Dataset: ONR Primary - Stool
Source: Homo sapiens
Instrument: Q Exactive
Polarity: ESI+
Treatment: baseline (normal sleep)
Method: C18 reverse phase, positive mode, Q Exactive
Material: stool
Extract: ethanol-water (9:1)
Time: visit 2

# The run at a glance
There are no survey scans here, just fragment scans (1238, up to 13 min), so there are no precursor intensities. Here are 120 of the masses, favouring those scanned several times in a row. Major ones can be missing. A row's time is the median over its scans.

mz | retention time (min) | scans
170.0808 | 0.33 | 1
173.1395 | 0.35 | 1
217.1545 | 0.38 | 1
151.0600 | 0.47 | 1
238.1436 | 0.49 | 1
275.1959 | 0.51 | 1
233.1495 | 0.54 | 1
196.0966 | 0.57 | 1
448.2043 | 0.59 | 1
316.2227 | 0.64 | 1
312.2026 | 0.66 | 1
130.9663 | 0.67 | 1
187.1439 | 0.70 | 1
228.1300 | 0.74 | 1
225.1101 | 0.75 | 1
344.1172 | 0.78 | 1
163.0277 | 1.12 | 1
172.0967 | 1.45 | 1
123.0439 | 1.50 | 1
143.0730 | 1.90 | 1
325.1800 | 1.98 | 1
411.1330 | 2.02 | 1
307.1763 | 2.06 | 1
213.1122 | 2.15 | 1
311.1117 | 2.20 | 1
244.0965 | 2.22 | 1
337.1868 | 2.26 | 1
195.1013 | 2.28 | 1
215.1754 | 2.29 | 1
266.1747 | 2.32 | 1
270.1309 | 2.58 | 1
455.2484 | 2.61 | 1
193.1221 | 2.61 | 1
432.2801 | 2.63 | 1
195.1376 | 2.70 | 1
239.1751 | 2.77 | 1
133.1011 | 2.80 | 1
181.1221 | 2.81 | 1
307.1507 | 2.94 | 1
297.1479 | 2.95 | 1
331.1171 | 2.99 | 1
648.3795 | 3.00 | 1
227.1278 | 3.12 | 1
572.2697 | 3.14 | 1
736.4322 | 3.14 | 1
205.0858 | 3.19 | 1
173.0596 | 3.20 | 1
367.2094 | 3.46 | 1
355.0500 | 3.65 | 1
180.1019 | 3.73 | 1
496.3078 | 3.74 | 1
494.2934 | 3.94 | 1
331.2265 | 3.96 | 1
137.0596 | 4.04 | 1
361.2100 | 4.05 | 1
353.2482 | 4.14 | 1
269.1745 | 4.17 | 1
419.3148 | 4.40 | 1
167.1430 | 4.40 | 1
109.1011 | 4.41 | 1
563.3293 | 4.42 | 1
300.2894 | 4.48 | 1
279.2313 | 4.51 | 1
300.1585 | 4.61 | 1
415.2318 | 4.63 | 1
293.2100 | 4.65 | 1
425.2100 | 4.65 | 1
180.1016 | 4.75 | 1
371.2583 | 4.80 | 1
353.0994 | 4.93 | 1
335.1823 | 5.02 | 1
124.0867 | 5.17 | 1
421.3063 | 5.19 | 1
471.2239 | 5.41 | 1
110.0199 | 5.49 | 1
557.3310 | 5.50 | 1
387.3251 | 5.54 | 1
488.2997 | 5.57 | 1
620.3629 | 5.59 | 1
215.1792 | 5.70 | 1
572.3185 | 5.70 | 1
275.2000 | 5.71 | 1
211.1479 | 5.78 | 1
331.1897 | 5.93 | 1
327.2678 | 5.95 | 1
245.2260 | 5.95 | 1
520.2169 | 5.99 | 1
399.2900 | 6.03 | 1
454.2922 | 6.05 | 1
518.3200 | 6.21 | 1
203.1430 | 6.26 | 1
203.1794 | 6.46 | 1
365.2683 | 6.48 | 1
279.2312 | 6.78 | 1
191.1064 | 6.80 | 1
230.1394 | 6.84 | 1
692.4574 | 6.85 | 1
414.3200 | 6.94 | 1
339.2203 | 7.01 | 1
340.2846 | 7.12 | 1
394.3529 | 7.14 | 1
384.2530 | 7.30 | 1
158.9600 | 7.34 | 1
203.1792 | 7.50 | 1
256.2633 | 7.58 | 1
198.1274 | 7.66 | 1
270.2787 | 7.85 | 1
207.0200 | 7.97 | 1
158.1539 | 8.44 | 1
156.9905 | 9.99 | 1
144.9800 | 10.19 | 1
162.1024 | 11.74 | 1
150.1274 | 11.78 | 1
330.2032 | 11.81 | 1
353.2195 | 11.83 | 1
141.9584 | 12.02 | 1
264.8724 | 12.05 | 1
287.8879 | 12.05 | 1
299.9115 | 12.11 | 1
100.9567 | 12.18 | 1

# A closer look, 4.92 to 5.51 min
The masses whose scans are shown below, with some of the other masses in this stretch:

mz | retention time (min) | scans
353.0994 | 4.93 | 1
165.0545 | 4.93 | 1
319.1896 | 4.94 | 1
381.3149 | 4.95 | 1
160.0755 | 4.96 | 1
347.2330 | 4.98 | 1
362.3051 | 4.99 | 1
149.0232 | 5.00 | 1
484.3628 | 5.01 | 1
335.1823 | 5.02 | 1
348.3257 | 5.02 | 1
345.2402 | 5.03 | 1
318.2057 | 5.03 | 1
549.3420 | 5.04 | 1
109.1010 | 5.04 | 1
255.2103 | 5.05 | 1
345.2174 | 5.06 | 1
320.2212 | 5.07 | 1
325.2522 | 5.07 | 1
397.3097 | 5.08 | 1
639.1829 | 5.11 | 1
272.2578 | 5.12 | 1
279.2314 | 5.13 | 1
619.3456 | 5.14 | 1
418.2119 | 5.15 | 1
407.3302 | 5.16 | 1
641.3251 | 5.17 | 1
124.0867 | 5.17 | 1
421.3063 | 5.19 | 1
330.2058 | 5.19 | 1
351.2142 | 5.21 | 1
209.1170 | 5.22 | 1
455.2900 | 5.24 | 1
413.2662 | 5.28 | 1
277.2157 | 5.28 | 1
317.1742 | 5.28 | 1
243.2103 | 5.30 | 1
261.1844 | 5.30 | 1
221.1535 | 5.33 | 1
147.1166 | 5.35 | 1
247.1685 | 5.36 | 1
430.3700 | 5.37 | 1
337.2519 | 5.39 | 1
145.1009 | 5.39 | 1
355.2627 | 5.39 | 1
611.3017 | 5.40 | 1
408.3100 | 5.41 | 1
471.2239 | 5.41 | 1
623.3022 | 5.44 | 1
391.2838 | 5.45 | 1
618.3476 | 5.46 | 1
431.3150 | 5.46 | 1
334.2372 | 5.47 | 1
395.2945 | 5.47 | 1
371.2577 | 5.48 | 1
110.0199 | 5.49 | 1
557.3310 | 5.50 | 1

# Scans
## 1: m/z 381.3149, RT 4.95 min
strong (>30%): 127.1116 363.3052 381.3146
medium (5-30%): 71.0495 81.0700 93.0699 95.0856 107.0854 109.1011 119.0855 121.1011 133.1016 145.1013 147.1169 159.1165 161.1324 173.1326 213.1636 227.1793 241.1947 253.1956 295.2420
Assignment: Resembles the [M+H-H2O]+ spectrum of 24-oxocholesterol (LMST01010133) (CC(C)C(=O)CCC(C)C1CCC2C3CC=C4CC(O)CCC4(C)C3CCC12C, m/z 383.3308); the precursor differs by -H2. 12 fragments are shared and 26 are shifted. Ion formula C27H41O+. Treat the relationship as a lead only.
Peak formulas, by exact mass: 71.0495 = C4H7O+; 81.0700 = C6H9+; 93.0699 = C7H9+; 95.0856 = C7H11+; 107.0854 = C8H11+; 109.1011 = C8H13+; 119.0855 = C9H11+; 121.1011 = C9H13+; 127.1116 = C8H15O+; 133.1016 = C10H13+; 145.1013 = C11H13+; 147.1169 = C11H15+; 159.1165 = C12H15+; 161.1324 = C12H17+; 173.1326 = C13H17+; 213.1636 = C16H21+; 227.1793 = C17H23+; 241.1947 = C18H25+; 253.1956 = C19H25+; 295.2420 = C22H31+ loss of C5H10O; 363.3052 = C27H39+ loss of H2O; 381.3146 = C27H41O+ precursor

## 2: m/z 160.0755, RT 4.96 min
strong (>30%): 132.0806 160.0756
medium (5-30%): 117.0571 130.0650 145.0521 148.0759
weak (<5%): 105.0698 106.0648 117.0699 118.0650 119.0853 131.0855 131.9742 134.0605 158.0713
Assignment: The ion is C10H10NO+. Estimated probability 1.00. Likely class: Indoles and derivatives.
Peak formulas, by exact mass: 105.0698 = C8H9+ loss of C2HNO; 106.0648 = C7H8N+ loss of C3H2O; 117.0571 = C8H7N+•; 117.0699 = C9H9+ loss of HNCO; 118.0650 = C8H8N+ loss of C2H2O; 130.0650 = C9H8N+ loss of CH2O; 132.0806 = C9H10N+ loss of CO; 134.0605 = C8H8NO+ loss of C2H2; 145.0521 = C9H7NO+•; 160.0756 = C10H10NO+ precursor
Ranked candidates for C10H11NO2 [M+H-H2O]+: (4-methoxy-1H-indol-3-yl)methanol, COc1cccc2[nH]cc(CO)c12: 0.14; something else: 0.86

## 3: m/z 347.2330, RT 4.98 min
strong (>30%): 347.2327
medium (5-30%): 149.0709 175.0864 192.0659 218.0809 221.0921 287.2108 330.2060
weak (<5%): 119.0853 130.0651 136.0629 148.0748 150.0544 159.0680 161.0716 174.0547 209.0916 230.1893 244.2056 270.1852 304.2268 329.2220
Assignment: C20H31N2O3+; most likely C20H30N2O3 as [M+H]+. No structure assigned. Estimated probability 0.89.
Peak formulas, by exact mass: 119.0853 = C9H11+; 130.0651 = C9H8N+; 136.0629 = C7H8N2O+•; 148.0748 = C9H10NO+; 149.0709 = C8H9N2O+; 150.0544 = C8H8NO2+; 159.0680 = C10H9NO+•; 161.0716 = C9H9N2O+; 174.0547 = C10H8NO2+; 175.0864 = C10H11N2O+; 192.0659 = C10H10NO3+; 209.0916 = C10H13N2O3+; 218.0809 = C12H12NO3+; 221.0921 = C11H13N2O3+; 230.1893 = C16H24N+; 244.2056 = C17H26N+; 270.1852 = C18H24NO+ loss of C2H7NO2; 287.2108 = C18H27N2O+ loss of C2H4O2; 304.2268 = C19H30NO2+ loss of HNCO; 329.2220 = C20H29N2O2+ loss of H2O; 330.2060 = C20H28NO3+ loss of NH3; 347.2327 = C20H31N2O3+ precursor

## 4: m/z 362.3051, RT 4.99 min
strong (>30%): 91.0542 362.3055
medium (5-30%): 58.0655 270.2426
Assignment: The ion is C23H40NO2+. Estimated probability 1.00. Likely class: Benzene and substituted derivatives.
Peak formulas, by exact mass: 58.0655 = C3H8N+; 91.0542 = C7H7+; 270.2426 = C16H32NO2+ loss of C7H8; 362.3055 = C23H40NO2+ precursor

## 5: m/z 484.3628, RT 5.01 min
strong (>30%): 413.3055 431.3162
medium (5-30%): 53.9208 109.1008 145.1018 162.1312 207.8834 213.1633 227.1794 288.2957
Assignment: C27H50NO6+; most likely C27H46O6 as [M+NH4]+. No structure assigned. Estimated probability 0.93. Likely class: Steroids and steroid derivatives.
Peak formulas, by exact mass: 109.1008 = C8H13+; 145.1018 = C11H13+; 213.1633 = C16H21+; 227.1794 = C17H23+; 413.3055 = C27H41O3+; 431.3162 = C27H43O4+ loss of 2 H2O + NH3
Ranked candidates for C27H46O6 [M+NH4]+: CC(CCC(O)C(C)C(=O)O)C1CCC2C3C(O)CC4CC(O)CCC4(C)C3CC(O)C12C: 0.24; CC(CCCC(CO)C(=O)O)C1CCC2C3C(O)CC4CC(O)CCC4(C)C3CC(O)C12C: 0.13; CC(CC(O)CC(C)C1CCC2C3C(O)CC4CC(O)CCC4(C)C3CC(O)C12C)C(=O)O: 0.04; CC(CCCC(C)C1CCC2C3C(O)CC4CC(O)C(O)CC4(C)C3CC(O)C12C)C(=O)O: 0.03; something else: 0.56

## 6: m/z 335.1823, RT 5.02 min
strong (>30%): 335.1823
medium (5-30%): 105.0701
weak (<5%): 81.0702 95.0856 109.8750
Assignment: The ion is C17H28NaO5+. Another ion of the same compound would help confirm this. Estimated probability 0.91.
Peak formulas, by exact mass: 81.0702 = C6H9+; 95.0856 = C7H11+; 105.0701 = C8H9+; 335.1823 = C17H28NaO5+ precursor

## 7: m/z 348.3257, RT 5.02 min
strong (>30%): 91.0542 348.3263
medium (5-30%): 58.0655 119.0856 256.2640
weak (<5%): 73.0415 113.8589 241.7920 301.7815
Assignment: The ion is C23H42NO+. Estimated probability 1.00. Likely class: Benzene and substituted derivatives.
Peak formulas, by exact mass: 58.0655 = C3H8N+; 91.0542 = C7H7+; 119.0856 = C9H11+; 256.2640 = C16H34NO+ loss of C7H8; 348.3263 = C23H42NO+ precursor

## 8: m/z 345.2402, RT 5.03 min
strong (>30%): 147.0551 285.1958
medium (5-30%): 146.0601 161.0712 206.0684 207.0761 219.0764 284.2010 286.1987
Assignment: Tentative composition C20H34NaO3+. Another ion of the same compound would help confirm this. Much of the strong signal is not assigned to this ion.

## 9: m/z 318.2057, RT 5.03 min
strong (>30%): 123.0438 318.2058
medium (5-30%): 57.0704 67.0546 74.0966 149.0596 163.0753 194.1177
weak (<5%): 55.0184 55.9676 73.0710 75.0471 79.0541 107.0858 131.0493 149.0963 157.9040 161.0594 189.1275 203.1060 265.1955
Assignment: The ion is C19H28NO3+. Estimated probability 0.99. Likely class: Phenols.
Peak formulas, by exact mass: 55.0184 = C3H3O+; 57.0704 = C4H9+; 67.0546 = C5H7+; 74.0966 = C4H12N+; 79.0541 = C6H7+; 107.0858 = C8H11+; 123.0438 = C7H7O2+; 131.0493 = C9H7O+; 149.0596 = C9H9O2+; 149.0963 = C10H13O+; 161.0594 = C10H9O2+; 163.0753 = C10H11O2+; 189.1275 = C13H17O+; 194.1177 = C11H16NO2+; 203.1060 = C13H15O2+; 318.2058 = C19H28NO3+ precursor

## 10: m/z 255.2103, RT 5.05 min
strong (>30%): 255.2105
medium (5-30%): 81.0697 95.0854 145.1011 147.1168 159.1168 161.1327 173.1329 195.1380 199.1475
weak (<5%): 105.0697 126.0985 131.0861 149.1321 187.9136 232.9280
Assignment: The ion is C19H27+. Estimated probability 1.00. Likely class: Steroids and steroid derivatives.
Peak formulas, by exact mass: 81.0697 = C6H9+; 95.0854 = C7H11+; 105.0697 = C8H9+; 131.0861 = C10H11+; 145.1011 = C11H13+; 147.1168 = C11H15+; 149.1321 = C11H17+; 159.1168 = C12H15+ loss of C7H12; 161.1327 = C12H17+ loss of C7H10; 173.1329 = C13H17+ loss of C6H10; 199.1475 = C15H19+ loss of C4H8; 255.2105 = C19H27+ precursor

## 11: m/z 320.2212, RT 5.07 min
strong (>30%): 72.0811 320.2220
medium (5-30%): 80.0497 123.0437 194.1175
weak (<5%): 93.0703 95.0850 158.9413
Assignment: The ion is C19H30NO3+. Estimated probability 0.92.
Peak formulas, by exact mass: 72.0811 = C4H10N+; 80.0497 = C5H6N+; 93.0703 = C7H9+; 95.0850 = C7H11+; 123.0437 = C7H7O2+; 194.1175 = C11H16NO2+; 320.2220 = C19H30NO3+ precursor

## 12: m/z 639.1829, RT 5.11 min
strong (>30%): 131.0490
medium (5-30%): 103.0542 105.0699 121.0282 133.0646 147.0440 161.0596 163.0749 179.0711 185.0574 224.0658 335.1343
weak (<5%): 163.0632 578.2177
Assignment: C34H32NaO11+; most likely C34H32O11 as [M+Na]+. No structure assigned. Estimated probability 0.94. Likely class: Furanoid lignans.
Peak formulas, by exact mass: 103.0542 = C8H7+; 105.0699 = C8H9+; 121.0282 = C7H5O2+; 131.0490 = C9H7O+; 133.0646 = C9H9O+; 147.0440 = C9H7O2+; 161.0596 = C10H9O2+; 163.0749 = C10H11O2+; 179.0711 = C10H11O3+; 185.0574 = C10H10NaO2+; 335.1343 = C14H23O9+
Ranked candidates for C34H32O11 [M+Na]+: COc1cc(C(O)C(COC(=O)c2ccc(O)cc2)Oc2ccc(C=CCOC(=O)c3ccc(O)cc3)cc2OC)ccc1O (in silico): 0.16; COc1ccc(C(O)C(COC(=O)c2ccc(O)cc2)Oc2ccc(C=CCOC(=O)c3ccc(O)cc3)cc2OC)cc1O (in silico): 0.08; something else: 0.76

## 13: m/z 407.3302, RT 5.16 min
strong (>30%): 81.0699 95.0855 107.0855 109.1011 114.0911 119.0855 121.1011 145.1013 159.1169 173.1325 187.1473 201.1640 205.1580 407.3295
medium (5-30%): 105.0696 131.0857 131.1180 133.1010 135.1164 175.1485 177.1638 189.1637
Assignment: The ion is C29H43O+. Estimated probability 0.97.
Peak formulas, by exact mass: 81.0699 = C6H9+; 95.0855 = C7H11+; 105.0696 = C8H9+; 107.0855 = C8H11+; 109.1011 = C8H13+; 119.0855 = C9H11+; 121.1011 = C9H13+; 131.0857 = C10H11+; 133.1010 = C10H13+; 135.1164 = C10H15+; 145.1013 = C11H13+; 159.1169 = C12H15+; 173.1325 = C13H17+; 175.1485 = C13H19+; 177.1638 = C13H21+; 187.1473 = C14H19+; 189.1637 = C14H21+; 201.1640 = C15H21+; 205.1580 = C14H21O+; 407.3295 = C29H43O+ precursor

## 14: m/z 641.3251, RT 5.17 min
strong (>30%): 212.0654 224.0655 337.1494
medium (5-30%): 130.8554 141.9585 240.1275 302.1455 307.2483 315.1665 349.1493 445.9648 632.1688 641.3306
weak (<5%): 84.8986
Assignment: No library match. Candidate ion formulas, none certain: C29H50N2NaO12+ 0.30.

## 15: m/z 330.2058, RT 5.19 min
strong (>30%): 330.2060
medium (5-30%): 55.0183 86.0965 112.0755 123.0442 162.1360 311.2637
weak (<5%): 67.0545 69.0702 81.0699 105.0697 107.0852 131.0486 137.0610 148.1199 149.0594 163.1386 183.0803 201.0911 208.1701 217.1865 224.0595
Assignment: C20H28NO3+; most likely C20H27NO3 as [M+H]+. No structure assigned. Estimated probability 0.91.
Peak formulas, by exact mass: 55.0183 = C3H3O+; 67.0545 = C5H7+; 69.0702 = C5H9+; 81.0699 = C6H9+; 86.0965 = C5H12N+; 105.0697 = C8H9+; 107.0852 = C8H11+; 112.0755 = C6H10NO+; 123.0442 = C7H7O2+; 131.0486 = C9H7O+; 149.0594 = C9H9O2+; 183.0803 = C13H11O+; 201.0911 = C13H13O2+; 208.1701 = C13H22NO+; 330.2060 = C20H28NO3+ precursor
Ranked candidates for C20H27NO3 [M+H]+: O=C(C=CCCCCC=Cc1ccc(O)c(O)c1)N1CCCCC1 (in silico): 0.21; Pipertipine, O=C(CCCCCC=Cc1ccc2c(c1)OCO2)N1CCCCC1: 0.04; something else: 0.75

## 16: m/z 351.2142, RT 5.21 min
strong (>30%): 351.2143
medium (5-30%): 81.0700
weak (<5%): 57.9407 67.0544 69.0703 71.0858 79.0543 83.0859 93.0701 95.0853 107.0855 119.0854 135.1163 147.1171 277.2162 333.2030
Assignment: The ion is C18H32NaO5+. Another ion of the same compound would help confirm this. Estimated probability 0.90.
Peak formulas, by exact mass: 67.0544 = C5H7+; 69.0703 = C5H9+; 71.0858 = C5H11+; 79.0543 = C6H7+; 81.0700 = C6H9+; 83.0859 = C6H11+; 93.0701 = C7H9+; 95.0853 = C7H11+; 107.0855 = C8H11+; 119.0854 = C9H11+; 135.1163 = C10H15+; 147.1171 = C11H15+; 277.2162 = C18H29O2+; 333.2030 = C18H30NaO4+ loss of H2O; 351.2143 = C18H32NaO5+ precursor

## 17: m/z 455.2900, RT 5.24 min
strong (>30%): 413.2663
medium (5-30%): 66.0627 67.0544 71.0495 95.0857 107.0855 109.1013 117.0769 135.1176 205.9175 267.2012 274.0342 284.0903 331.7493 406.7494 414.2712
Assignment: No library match. Formula: undetermined. Fragments with one fitting formula: 109.1013 C8H13+, 107.0855 C8H11+, 95.0857 C7H11+, 71.0495 C4H7O+, 67.0544 C5H7+.

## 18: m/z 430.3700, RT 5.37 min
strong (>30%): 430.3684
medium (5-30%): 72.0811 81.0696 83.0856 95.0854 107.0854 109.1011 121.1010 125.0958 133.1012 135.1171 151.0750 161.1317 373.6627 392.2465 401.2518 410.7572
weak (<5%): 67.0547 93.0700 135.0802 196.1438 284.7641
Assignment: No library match. Formula: undetermined. Fragments with one fitting formula: 135.1171 C10H15+, 135.0802 C9H11O+, 133.1012 C10H13+, 125.0958 C8H13O+, 121.1010 C9H13+, 109.1011 C8H13+, 107.0854 C8H11+, 95.0854 C7H11+, 93.0700 C7H9+, 83.0856 C6H11+, 81.0696 C6H9+, 72.0811 C4H10N+, 67.0547 C5H7+.

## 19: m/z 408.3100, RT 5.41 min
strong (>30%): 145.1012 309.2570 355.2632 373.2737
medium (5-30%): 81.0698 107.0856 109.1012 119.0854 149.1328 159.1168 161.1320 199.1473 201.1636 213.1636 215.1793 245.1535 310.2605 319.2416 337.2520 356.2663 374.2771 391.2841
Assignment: Formula C24H38O4, ion [M+NH4]+. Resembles 12-Ketolithocholic acid (CC(CCC(=O)O)C1CCC2C3CCC4CC(O)CCC4(C)C3CC(=O)C12C) but not peak for peak; possibly an isomer. Belongs to Lipids and lipid-like molecules / Steroids and steroid derivatives.
Peak formulas, by exact mass: 81.0698 = C6H9+; 107.0856 = C8H11+; 109.1012 = C8H13+; 119.0854 = C9H11+; 145.1012 = C11H13+; 149.1328 = C11H17+; 159.1168 = C12H15+; 161.1320 = C12H17+; 199.1473 = C15H19+; 201.1636 = C15H21+; 213.1636 = C16H21+; 215.1793 = C16H23+; 309.2570 = C23H33+; 337.2520 = C24H33O+; 355.2632 = C24H35O2+ loss of 2 H2O + NH3; 373.2737 = C24H37O3+ loss of H2O + NH3; 391.2841 = C24H39O4+ loss of NH3

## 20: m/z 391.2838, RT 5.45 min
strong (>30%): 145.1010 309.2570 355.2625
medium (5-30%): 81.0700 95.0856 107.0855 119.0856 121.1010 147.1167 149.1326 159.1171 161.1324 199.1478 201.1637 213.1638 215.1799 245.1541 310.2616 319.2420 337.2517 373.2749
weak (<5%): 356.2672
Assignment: Elutes with scan 19, and the two masses fit one molecule, C24H38O4, as [M+NH4]+ there and [M+H]+ here. 12-Ketolithocholic acid, C24H38O4, [M+H]+, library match (level 2). SMILES CC(CCC(=O)O)C1CCC2C3CCC4CC(O)CCC4(C)C3CC(=O)C12C.
Peak formulas, by exact mass: 81.0700 = C6H9+; 95.0856 = C7H11+; 107.0855 = C8H11+; 119.0856 = C9H11+; 121.1010 = C9H13+; 145.1010 = C11H13+; 147.1167 = C11H15+; 149.1326 = C11H17+; 159.1171 = C12H15+; 161.1324 = C12H17+; 199.1478 = C15H19+; 201.1637 = C15H21+; 213.1638 = C16H21+; 215.1799 = C16H23+; 245.1541 = C16H21O2+; 309.2570 = C23H33+; 319.2420 = C24H31+; 337.2517 = C24H33O+ loss of 3 H2O; 355.2625 = C24H35O2+ loss of 2 H2O; 373.2749 = C24H37O3+ loss of H2O

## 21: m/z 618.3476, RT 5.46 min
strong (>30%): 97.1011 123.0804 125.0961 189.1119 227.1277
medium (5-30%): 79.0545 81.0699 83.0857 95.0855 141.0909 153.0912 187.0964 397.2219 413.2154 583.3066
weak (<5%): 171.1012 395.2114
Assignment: The ion is C30H52NO12+. Another ion of the same compound would help confirm this. Estimated probability 0.91.
Peak formulas, by exact mass: 79.0545 = C6H7+; 81.0699 = C6H9+; 83.0857 = C6H11+; 95.0855 = C7H11+; 97.1011 = C7H13+; 123.0804 = C8H11O+; 125.0961 = C8H13O+; 141.0909 = C8H13O2+; 153.0912 = C9H13O2+; 171.1012 = C9H15O3+; 187.0964 = C9H15O4+; 189.1119 = C9H17O4+; 227.1277 = C12H19O4+; 397.2219 = C21H33O7+; 413.2154 = C21H33O8+

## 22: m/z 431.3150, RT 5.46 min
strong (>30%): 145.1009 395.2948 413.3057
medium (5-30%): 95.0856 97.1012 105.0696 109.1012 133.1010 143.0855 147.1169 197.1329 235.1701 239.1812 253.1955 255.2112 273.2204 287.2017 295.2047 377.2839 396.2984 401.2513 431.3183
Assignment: The ion is C27H43O4+. Estimated probability 1.00.
Peak formulas, by exact mass: 95.0856 = C7H11+; 97.1012 = C7H13+; 105.0696 = C8H9+; 109.1012 = C8H13+; 133.1010 = C10H13+; 143.0855 = C11H11+; 145.1009 = C11H13+; 147.1169 = C11H15+; 197.1329 = C15H17+; 235.1701 = C15H23O2+; 253.1955 = C19H25+; 255.2112 = C19H27+; 273.2204 = C19H29O+; 377.2839 = C27H37O+ loss of 3 H2O; 395.2948 = C27H39O2+ loss of 2 H2O; 413.3057 = C27H41O3+ loss of H2O; 431.3183 = C27H43O4+ precursor

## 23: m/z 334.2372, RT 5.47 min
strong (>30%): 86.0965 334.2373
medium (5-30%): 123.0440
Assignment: C20H32NO3+; most likely C20H31NO3 as [M+H]+. No structure assigned. Estimated probability 1.00.
Peak formulas, by exact mass: 86.0965 = C5H12N+; 123.0440 = C7H7O2+; 334.2373 = C20H32NO3+ precursor
Ranked candidates for C20H31NO3 [M+H]+: O=C(CCCCCCCCc1ccc(O)c(O)c1)N1CCCCC1 (in silico): 0.21; something else: 0.79

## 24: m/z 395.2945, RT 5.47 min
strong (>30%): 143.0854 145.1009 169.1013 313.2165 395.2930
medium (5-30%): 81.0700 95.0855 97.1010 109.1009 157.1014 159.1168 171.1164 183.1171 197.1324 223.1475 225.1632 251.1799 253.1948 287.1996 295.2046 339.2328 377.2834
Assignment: The ion is C27H39O2+. Estimated probability 0.99. Likely class: Steroids and steroid derivatives.
Peak formulas, by exact mass: 81.0700 = C6H9+; 95.0855 = C7H11+; 97.1010 = C7H13+; 109.1009 = C8H13+; 143.0854 = C11H11+; 145.1009 = C11H13+; 157.1014 = C12H13+; 159.1168 = C12H15+; 169.1013 = C13H13+; 171.1164 = C13H15+; 183.1171 = C14H15+; 197.1324 = C15H17+; 223.1475 = C17H19+; 225.1632 = C17H21+; 251.1799 = C19H23+; 253.1948 = C19H25+; 287.1996 = C19H27O2+; 295.2046 = C21H27O+; 313.2165 = C21H29O2+ loss of C6H10; 339.2328 = C23H31O2+ loss of C4H8; 377.2834 = C27H37O+ loss of H2O; 395.2930 = C27H39O2+ precursor

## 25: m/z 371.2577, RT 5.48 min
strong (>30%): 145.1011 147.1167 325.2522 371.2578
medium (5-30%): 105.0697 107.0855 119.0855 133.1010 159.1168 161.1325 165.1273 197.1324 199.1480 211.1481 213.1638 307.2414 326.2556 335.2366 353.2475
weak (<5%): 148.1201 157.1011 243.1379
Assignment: The ion is C24H35O3+. Estimated probability 1.00. Likely class: Steroids and steroid derivatives.
Peak formulas, by exact mass: 105.0697 = C8H9+; 107.0855 = C8H11+; 119.0855 = C9H11+; 133.1010 = C10H13+; 145.1011 = C11H13+; 147.1167 = C11H15+; 157.1011 = C12H13+; 159.1168 = C12H15+; 161.1325 = C12H17+; 165.1273 = C11H17O+; 197.1324 = C15H17+; 199.1480 = C15H19+; 211.1481 = C16H19+; 213.1638 = C16H21+; 243.1379 = C16H19O2+; 307.2414 = C23H31+ loss of CH2O2 + H2O; 325.2522 = C23H33O+ loss of CH2O2; 335.2366 = C24H31O+ loss of 2 H2O; 353.2475 = C24H33O2+ loss of H2O; 371.2578 = C24H35O3+ precursor

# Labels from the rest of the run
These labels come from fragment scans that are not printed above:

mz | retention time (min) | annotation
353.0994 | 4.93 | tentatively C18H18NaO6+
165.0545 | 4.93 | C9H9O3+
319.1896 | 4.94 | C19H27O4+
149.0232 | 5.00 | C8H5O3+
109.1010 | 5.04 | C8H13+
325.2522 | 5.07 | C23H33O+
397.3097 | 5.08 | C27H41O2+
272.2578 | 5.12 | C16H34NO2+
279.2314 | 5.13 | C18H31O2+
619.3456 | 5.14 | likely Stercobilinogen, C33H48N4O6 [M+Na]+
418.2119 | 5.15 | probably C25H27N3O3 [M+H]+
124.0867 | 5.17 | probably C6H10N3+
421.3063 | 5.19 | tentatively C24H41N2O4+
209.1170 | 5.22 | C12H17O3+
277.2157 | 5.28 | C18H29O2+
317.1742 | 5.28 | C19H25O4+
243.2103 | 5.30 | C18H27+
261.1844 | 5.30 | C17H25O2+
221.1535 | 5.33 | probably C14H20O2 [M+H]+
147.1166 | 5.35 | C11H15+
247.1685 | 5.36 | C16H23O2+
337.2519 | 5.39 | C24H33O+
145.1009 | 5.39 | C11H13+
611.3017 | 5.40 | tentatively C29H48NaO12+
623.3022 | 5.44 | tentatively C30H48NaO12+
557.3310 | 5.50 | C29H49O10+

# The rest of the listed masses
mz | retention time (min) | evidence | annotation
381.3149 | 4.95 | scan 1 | C27H41O+
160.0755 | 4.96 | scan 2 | C10H10NO+
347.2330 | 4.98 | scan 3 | probably C20H30N2O3 [M+H]+
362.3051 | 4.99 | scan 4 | C23H40NO2+
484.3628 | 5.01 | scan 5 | probably C27H46O6 [M+NH4]+
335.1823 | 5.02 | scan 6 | probably C17H28NaO5+
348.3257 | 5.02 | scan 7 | C23H42NO+
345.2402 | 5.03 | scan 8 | tentatively C20H34NaO3+ (the spectrum may be mixed)
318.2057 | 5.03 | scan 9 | C19H28NO3+
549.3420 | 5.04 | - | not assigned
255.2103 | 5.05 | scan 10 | C19H27+
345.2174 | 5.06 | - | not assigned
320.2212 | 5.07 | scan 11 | C19H30NO3+
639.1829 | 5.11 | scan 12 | probably C34H32O11 [M+Na]+
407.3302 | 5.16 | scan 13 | C29H43O+
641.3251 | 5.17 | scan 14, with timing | probably [M+2Na-H]+ of the molecule that gives 619.3456 (likely Stercobilinogen)
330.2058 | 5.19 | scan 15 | probably C20H27NO3 [M+H]+
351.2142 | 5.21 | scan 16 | probably C18H32NaO5+
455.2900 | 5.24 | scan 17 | not assigned
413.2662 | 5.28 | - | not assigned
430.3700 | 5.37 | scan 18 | not assigned
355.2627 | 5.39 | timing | probably [M+H-2H2O]+ of the molecule that gives 391.2838 (putatively 12-Ketolithocholic acid)
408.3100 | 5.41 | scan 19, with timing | probably [M+NH4]+ of the molecule that gives 391.2838 (putatively 12-Ketolithocholic acid)
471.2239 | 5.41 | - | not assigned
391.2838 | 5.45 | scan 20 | putatively 12-Ketolithocholic acid, C24H38O4 [M+H]+
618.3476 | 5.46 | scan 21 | probably C30H52NO12+
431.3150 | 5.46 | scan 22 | C27H43O4+
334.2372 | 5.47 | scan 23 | probably C20H31NO3 [M+H]+
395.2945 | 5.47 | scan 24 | C27H39O2+
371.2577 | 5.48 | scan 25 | C24H35O3+
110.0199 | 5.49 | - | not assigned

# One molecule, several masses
- At 5.14 min, 2 masses probably come from one molecule, likely Stercobilinogen (C33H48N4O6): 619.3456 [M+Na]+ and 641.3251 [M+2Na-H]+.
- At 5.45 min, 3 masses probably come from one molecule, putatively 12-Ketolithocholic acid (C24H38O4): 391.2838 [M+H]+, 408.3100 [M+NH4]+ and 355.2627 [M+H-2H2O]+.